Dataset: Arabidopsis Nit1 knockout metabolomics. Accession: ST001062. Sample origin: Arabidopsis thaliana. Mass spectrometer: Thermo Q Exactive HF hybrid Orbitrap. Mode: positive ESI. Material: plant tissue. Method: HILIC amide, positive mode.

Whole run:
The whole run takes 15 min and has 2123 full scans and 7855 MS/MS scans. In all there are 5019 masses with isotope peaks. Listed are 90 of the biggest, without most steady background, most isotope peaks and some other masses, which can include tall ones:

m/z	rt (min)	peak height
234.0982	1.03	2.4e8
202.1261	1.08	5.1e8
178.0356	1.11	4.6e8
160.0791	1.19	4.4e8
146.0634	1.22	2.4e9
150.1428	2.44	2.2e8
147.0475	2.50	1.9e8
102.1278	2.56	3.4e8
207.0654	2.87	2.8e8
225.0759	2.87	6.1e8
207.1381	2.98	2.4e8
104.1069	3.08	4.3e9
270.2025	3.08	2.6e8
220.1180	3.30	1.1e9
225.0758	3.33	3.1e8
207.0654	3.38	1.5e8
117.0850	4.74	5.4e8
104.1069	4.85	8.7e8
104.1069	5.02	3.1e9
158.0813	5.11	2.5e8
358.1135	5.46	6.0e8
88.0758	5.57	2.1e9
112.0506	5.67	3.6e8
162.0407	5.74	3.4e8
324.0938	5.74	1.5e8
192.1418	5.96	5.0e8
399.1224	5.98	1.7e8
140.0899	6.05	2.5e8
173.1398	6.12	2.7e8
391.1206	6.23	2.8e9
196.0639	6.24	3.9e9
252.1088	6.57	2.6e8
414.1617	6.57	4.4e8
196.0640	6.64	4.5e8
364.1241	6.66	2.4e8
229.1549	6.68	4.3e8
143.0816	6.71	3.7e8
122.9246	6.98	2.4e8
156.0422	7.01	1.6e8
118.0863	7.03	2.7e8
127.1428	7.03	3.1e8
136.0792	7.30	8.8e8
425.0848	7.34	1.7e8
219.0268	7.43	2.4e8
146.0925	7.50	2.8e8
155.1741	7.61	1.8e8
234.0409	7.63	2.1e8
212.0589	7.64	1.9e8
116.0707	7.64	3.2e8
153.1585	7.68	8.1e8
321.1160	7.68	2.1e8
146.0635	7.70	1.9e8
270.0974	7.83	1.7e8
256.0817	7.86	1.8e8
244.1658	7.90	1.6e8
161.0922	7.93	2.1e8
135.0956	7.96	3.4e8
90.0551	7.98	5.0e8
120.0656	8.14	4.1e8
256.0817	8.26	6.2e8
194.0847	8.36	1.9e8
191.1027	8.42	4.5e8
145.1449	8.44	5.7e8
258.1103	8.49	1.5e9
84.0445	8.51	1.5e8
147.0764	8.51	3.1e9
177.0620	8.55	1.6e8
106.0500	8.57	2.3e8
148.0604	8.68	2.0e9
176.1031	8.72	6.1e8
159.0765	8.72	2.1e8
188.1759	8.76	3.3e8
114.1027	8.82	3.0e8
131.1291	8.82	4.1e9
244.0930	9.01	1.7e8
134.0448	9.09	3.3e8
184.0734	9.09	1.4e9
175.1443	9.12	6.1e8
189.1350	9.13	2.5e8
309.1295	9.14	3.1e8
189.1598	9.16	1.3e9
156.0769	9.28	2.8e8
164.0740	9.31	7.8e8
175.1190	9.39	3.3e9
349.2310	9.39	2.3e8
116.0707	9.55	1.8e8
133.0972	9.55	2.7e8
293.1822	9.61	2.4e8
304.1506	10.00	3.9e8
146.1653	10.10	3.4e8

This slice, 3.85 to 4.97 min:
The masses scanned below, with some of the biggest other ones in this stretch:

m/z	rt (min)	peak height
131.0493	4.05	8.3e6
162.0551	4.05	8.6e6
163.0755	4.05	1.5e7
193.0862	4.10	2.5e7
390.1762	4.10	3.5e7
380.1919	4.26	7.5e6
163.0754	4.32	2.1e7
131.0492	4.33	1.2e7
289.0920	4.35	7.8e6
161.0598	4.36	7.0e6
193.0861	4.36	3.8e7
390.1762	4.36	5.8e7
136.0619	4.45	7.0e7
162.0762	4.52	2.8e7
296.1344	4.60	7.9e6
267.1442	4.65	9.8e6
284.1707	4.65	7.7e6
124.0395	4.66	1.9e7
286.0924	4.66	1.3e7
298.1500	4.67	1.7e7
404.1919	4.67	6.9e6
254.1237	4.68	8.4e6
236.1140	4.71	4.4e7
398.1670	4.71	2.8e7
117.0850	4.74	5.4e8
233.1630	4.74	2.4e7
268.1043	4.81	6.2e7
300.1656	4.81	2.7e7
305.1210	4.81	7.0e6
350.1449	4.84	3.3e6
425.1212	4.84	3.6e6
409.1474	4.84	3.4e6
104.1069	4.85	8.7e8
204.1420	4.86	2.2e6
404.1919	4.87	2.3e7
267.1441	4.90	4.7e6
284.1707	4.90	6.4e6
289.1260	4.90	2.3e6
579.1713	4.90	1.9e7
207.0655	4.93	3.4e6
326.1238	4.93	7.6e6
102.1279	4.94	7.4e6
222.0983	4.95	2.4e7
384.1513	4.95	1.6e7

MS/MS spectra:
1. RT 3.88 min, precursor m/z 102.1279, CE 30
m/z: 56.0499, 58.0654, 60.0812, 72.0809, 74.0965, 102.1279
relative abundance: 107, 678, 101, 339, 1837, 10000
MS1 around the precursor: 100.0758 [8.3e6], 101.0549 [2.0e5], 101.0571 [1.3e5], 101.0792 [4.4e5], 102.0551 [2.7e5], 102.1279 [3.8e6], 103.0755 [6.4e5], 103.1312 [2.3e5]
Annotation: Likely formula C6H15N ([M+H]+, ion C6H16N+). Likely class: Organonitrogen compounds.
Ranked candidates for C6H15N [M+H]+:
  Triethylamine, CCN(CC)CC (45%)
  something else (55%)
Assigned peaks:
  102.1279 C6H16N+ precursor
  74.0965 C4H12N+
  72.0809 C4H10N+
  60.0812 C3H10N+
  58.0654 C3H8N+

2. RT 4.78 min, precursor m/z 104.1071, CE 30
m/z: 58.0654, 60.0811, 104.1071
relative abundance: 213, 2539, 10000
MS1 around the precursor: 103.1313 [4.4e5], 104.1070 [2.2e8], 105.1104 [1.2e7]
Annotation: Best structure, with high confidence: Choline, C[N+](C)(C)CCO (C5H14NO, [M]+). Likely class: Organonitrogen compounds.
Ranked candidates for C5H14NO [M]+:
  Choline, C[N+](C)(C)CCO (93%)
  something else (7%)
Assigned peaks:
  104.1071 C5H14NO+ precursor
  60.0811 C3H10N+ protonated trimethylamine
  58.0654 C3H8N+ dimethyliminium

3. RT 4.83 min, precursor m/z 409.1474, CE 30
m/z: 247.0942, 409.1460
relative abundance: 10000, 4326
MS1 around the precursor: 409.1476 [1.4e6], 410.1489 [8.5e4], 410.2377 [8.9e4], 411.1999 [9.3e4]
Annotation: The ion is C18H26NaO9+.
Assigned peaks:
  409.1460 C18H26NaO9+ precursor
  247.0942 C12H16NaO4+

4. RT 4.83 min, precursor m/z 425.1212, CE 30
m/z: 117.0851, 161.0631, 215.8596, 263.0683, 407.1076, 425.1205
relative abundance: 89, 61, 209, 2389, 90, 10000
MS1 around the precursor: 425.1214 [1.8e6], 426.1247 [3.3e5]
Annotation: Comes out with scan 3, and the two masses fit one molecule, C18H26O9, as [M+Na]+ there and [M+K]+ here. The ion is then C18H26KO9+.
Assigned peaks:
  425.1205 C18H26KO9+ precursor
  263.0683 C12H16KO4+

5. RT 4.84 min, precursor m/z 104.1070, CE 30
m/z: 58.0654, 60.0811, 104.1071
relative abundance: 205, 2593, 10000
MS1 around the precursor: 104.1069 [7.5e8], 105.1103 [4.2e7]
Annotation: Best structure, with high confidence: Choline, C[N+](C)(C)CCO (C5H14NO, [M]+).
Ranked candidates for C5H14NO [M]+:
  Choline, C[N+](C)(C)CCO (93%)
  something else (7%)
Assigned peaks:
  104.1071 C5H14NO+ precursor
  60.0811 C3H10N+ protonated trimethylamine
  58.0654 C3H8N+ dimethyliminium

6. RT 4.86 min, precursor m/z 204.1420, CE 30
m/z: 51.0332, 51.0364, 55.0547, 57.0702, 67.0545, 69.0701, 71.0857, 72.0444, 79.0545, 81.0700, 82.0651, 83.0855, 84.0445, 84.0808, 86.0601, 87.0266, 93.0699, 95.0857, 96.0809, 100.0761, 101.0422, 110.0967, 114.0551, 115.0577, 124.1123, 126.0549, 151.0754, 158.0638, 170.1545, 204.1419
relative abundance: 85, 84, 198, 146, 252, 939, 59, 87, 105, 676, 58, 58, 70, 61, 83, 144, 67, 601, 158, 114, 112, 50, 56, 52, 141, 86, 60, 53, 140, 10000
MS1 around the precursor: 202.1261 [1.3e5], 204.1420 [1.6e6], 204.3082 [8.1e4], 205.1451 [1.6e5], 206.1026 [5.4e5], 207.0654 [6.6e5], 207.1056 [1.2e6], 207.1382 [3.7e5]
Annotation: Likely formula C10H21NOS ([M+H]+, ion C10H22NOS+).
Assigned peaks:
  204.1419 C10H22NOS+ precursor
  170.1545 C10H20NO+
  124.1123 C8H14N+
  115.0577 C6H11S+
  110.0967 C7H12N+
  101.0422 C5H9S+
  100.0761 C5H10NO+
  96.0809 C6H10N+
  95.0857 C7H11+
  93.0699 C7H9+
  87.0266 C4H7S+
  86.0601 C4H8NO+
  84.0808 C5H10N+
  84.0445 C4H6NO+
  83.0855 C6H11+
  82.0651 C5H8N+
  81.0700 C6H9+
  79.0545 C6H7+
  72.0444 C3H6NO+
  71.0857 C5H11+
  69.0701 C5H9+
  67.0545 C5H7+
  57.0702 C4H9+
  55.0547 C4H7+

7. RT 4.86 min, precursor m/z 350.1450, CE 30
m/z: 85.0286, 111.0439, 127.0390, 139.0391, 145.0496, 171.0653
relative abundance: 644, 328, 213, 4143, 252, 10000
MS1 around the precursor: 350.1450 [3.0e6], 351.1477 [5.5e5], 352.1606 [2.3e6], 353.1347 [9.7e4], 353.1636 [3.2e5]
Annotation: Likely formula C14H20O9 ([M+NH4]+, ion C14H24NO9+). Likely class: Organooxygen compounds.
Ranked candidates for C14H20O9 [M+NH4]+:
  Koaburaside, COc1cc(OC2OC(CO)C(O)C(O)C2O)cc(OC)c1O (23%)
  Leonuriside A, COc1cc(O)cc(OC)c1OC1OC(CO)C(O)C(O)C1O (10%)
  COc1ccc(O)c(OC2OC(CO)C(O)C(O)C2O)c1OC (5%)
  something else (62%)
Assigned peaks:
  171.0653 C8H11O4+
  139.0391 C7H7O3+
  85.0286 C4H5O2+

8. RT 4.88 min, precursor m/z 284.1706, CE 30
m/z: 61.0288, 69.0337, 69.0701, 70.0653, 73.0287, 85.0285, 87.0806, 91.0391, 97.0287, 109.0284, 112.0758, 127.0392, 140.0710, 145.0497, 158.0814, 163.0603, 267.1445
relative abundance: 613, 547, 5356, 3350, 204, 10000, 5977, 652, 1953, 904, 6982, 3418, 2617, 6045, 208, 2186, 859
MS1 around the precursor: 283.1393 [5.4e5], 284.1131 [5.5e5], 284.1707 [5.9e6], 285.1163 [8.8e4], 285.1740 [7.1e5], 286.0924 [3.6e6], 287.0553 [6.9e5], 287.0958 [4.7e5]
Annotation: The ion is C11H26NO7+. Likely class: Fatty Acyls.
Assigned peaks:
  267.1445 C11H23O7+
  145.0497 C6H9O4+
  127.0392 C6H7O3+
  109.0284 C6H5O2+
  97.0287 C5H5O2+
  91.0391 C3H7O3+
  87.0806 C5H11O+
  85.0285 C4H5O2+
  69.0701 C5H9+
  69.0337 C4H5O+
  61.0288 C2H5O2+

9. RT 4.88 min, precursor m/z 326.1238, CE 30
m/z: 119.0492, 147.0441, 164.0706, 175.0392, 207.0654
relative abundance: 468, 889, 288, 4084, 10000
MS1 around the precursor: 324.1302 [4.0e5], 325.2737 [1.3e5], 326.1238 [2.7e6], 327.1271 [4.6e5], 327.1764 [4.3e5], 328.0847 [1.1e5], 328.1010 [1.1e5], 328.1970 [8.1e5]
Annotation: The ion is C15H20NO7+.
Assigned peaks:
  207.0654 C11H11O4+
  175.0392 C10H7O3+
  147.0441 C9H7O2+
  119.0492 C8H7O+

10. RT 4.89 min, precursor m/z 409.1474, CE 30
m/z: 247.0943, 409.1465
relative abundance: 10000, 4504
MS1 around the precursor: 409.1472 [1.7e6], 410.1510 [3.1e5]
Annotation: Comes out with scan 4, and together they fit one molecule, C18H26O9, as [M+K]+ there and [M+Na]+ here. So this ion is probably C18H26NaO9+.
Assigned peaks:
  409.1465 C18H26NaO9+ precursor
  247.0943 C12H16NaO4+

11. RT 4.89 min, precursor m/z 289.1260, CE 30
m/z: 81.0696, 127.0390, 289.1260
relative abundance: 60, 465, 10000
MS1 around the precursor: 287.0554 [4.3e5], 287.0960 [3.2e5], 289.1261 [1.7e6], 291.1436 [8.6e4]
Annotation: Elutes with scan 8, and the two masses fit one molecule, C11H22O7, as [M+NH4]+ there and [M+Na]+ here. The ion is then C11H22NaO7+.
Assigned peaks:
  289.1260 C11H22NaO7+ precursor
  127.0390 C6H7O3+
  81.0696 C6H9+

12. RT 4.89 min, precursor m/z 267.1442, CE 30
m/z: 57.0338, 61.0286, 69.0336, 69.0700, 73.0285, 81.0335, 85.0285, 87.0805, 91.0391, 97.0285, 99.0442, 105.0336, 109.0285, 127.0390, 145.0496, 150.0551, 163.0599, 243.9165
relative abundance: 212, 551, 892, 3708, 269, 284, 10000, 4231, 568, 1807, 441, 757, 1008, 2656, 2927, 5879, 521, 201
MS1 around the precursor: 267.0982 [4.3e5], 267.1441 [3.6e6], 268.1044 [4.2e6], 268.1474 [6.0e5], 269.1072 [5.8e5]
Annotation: Elutes with scan 11, and the two masses fit one molecule, C11H22O7, as [M+Na]+ there and [M+H]+ here. So this ion is probably C11H23O7+.
Ranked candidates for C11H22O7 [M+H]+:
  2-(hydroxymethyl)-6-(4-hydroxypentoxy)oxane-3,4,5-triol, CC(O)CCCOC1OC(CO)C(O)C(O)C1O (15%)
  CC(CCO)COC1OC(CO)C(O)C(O)C1O (in silico) (3%)
  something else (82%)
Assigned peaks:
  163.0599 C6H11O5+
  145.0496 C6H9O4+
  127.0390 C6H7O3+
  109.0285 C6H5O2+
  105.0336 C7H5O+
  99.0442 C5H7O2+
  97.0285 C5H5O2+
  91.0391 C3H7O3+
  87.0805 C5H11O+
  85.0285 C4H5O2+
  69.0700 C5H9+
  69.0336 C4H5O+
  61.0286 C2H5O2+

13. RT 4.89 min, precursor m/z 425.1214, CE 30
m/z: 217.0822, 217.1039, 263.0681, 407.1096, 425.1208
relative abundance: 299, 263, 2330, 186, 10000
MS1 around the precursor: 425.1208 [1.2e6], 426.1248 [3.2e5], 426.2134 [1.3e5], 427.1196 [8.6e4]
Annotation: Comes out with scan 3, and together they fit one molecule, C18H26O9, as [M+Na]+ there and [M+K]+ here. That would make the ion C18H26KO9+.
Assigned peaks:
  425.1208 C18H26KO9+ precursor
  407.1096 C18H24KO8+
  263.0681 C12H16KO4+

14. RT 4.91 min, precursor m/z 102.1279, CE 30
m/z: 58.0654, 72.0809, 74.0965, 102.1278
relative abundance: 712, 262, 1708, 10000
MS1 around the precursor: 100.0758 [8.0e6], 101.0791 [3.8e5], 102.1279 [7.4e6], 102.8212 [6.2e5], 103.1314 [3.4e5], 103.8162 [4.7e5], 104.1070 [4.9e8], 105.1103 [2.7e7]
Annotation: Likely formula C6H15N ([M+H]+, ion C6H16N+). Likely class: Organonitrogen compounds.
Ranked candidates for C6H15N [M+H]+:
  Triethylamine, CCN(CC)CC (45%)
  something else (55%)
Assigned peaks:
  102.1278 C6H16N+ precursor
  74.0965 C4H12N+
  72.0809 C4H10N+
  58.0654 C3H8N+

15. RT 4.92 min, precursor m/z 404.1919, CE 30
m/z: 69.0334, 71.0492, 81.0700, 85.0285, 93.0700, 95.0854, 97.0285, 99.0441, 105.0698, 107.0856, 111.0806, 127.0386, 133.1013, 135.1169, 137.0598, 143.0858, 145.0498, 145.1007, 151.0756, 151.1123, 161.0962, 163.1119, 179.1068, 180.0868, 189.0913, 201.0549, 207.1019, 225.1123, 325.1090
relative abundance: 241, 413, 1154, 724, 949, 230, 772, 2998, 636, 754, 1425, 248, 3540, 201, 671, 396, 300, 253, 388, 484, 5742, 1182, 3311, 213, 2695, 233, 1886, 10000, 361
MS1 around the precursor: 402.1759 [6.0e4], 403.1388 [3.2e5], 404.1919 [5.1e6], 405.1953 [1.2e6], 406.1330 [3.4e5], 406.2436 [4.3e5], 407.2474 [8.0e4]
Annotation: Elutes with scan 3, and together they fit one molecule, C18H26O9, as [M+Na]+ there and [M+NH4]+ here. That would make the ion C18H30NO9+.
Assigned peaks:
  225.1123 C12H17O4+
  207.1019 C12H15O3+
  189.0913 C12H13O2+
  179.1068 C11H15O2+
  163.1119 C11H15O+
  161.0962 C11H13O+
  151.1123 C10H15O+
  137.0598 C8H9O2+
  133.1013 C10H13+
  111.0806 C7H11O+
  107.0856 C8H11+
  105.0698 C8H9+
  99.0441 C5H7O2+
  97.0285 C5H5O2+
  93.0700 C7H9+
  85.0285 C4H5O2+
  81.0700 C6H9+
  71.0492 C4H7O+

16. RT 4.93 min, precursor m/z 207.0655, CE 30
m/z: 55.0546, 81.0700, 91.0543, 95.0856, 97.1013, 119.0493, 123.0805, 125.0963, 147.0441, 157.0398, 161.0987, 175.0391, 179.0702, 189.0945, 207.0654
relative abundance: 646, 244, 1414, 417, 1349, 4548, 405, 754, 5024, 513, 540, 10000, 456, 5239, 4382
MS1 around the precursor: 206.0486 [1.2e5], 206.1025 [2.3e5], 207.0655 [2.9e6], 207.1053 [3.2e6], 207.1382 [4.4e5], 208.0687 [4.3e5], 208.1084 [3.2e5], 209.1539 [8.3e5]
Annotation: Sinapic acid, COc1cc(C=CC(=O)O)cc(OC)c1O or a close isomer (C11H12O5, [M+H-H2O]+). Likely class: Cinnamic acids and derivatives.
Ranked candidates for C11H12O5 [M+H-H2O]+:
  Sinapic acid, COc1cc(C=CC(=O)O)cc(OC)c1O (21%)
  something else (79%)
Assigned peaks:
  207.0654 C11H11O4+ precursor
  179.0702 C10H11O3+
  175.0391 C10H7O3+
  147.0441 C9H7O2+
  123.0805 C8H11O+
  119.0493 C8H7O+
  91.0543 C7H7+
  55.0546 C4H7+

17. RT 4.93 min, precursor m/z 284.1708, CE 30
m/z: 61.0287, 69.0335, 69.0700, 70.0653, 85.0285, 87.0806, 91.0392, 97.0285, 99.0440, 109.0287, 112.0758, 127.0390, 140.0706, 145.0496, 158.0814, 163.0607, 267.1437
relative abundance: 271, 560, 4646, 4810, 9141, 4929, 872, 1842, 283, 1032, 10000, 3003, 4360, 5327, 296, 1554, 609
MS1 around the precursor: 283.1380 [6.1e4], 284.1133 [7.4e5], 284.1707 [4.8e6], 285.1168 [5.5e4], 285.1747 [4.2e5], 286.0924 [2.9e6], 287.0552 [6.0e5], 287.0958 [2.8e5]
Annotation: Elutes with scan 11, and the two masses fit one molecule, C11H22O7, as [M+Na]+ there and [M+NH4]+ here. The ion is then C11H26NO7+.
Assigned peaks:
  267.1437 C11H23O7+
  145.0496 C6H9O4+
  127.0390 C6H7O3+
  109.0287 C6H5O2+
  97.0285 C5H5O2+
  91.0392 C3H7O3+
  87.0806 C5H11O+
  85.0285 C4H5O2+
  69.0700 C5H9+
  69.0335 C4H5O+

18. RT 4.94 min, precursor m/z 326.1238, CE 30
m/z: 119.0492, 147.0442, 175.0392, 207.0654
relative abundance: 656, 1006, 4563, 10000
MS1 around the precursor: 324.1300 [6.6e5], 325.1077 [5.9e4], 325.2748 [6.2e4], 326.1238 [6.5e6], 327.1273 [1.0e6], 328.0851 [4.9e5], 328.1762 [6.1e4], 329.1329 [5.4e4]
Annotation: The ion is C15H20NO7+.
Assigned peaks:
  207.0654 C11H11O4+
  175.0392 C10H7O3+
  147.0442 C9H7O2+
  119.0492 C8H7O+

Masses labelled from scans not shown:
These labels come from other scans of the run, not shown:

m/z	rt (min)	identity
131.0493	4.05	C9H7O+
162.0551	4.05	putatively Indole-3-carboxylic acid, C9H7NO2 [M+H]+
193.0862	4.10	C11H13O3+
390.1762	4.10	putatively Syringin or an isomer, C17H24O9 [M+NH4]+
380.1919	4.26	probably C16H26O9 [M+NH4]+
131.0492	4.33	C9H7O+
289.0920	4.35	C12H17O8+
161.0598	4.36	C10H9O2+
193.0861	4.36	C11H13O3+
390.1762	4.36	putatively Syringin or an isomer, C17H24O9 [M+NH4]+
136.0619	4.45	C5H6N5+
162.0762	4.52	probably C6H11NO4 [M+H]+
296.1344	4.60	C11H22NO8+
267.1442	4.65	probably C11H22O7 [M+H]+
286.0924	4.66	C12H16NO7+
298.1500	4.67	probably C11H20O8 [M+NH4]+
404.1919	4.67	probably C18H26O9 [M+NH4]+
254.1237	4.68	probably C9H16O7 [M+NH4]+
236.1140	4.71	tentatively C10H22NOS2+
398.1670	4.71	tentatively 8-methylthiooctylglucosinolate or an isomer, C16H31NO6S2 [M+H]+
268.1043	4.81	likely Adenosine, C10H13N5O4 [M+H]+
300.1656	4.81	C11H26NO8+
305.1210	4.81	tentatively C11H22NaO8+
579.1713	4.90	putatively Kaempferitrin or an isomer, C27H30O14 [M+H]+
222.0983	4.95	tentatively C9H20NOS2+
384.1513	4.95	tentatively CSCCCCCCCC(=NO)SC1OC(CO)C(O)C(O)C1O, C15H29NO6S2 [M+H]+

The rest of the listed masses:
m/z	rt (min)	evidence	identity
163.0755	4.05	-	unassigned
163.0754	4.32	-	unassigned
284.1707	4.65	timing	probably [M+NH4]+ of the molecule that gives 267.1442 (C11H22O7)
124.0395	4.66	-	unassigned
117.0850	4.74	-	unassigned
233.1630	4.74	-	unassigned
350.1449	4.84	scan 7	probably C14H20O9 [M+NH4]+
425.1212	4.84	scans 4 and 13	probably C18H26O9 [M+K]+
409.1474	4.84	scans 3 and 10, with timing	probably [M+Na]+ of the molecule that gives 404.1919 (C18H26O9)
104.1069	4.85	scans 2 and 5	Choline, C5H14NO [M]+
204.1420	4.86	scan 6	probably C10H21NOS [M+H]+
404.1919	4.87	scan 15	probably C18H26O9 [M+NH4]+
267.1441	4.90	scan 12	probably C11H22O7 [M+H]+
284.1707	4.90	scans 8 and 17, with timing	probably [M+NH4]+ of the molecule that gives 267.1441 (C11H22O7)
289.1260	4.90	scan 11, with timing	probably [M+Na]+ of the molecule that gives 267.1441 (C11H22O7)
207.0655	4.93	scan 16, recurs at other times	Sinapic acid or an isomer, C11H12O5 [M+H-H2O]+ (perhaps background, or a peak's tail)
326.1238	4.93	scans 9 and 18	C15H20NO7+
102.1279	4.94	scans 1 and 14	probably C6H15N [M+H]+

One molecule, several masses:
- At 4.65 min, 2 masses probably come from one molecule, C11H22O7: 267.1442 [M+H]+ and 284.1707 [M+NH4]+.
- At 4.87 min, 2 masses probably come from one molecule, C18H26O9: 404.1919 [M+NH4]+ and 409.1474 [M+Na]+.
- At 4.90 min, 3 masses probably come from one molecule, C11H22O7: 267.1441 [M+H]+, 289.1260 [M+Na]+ and 284.1707 [M+NH4]+.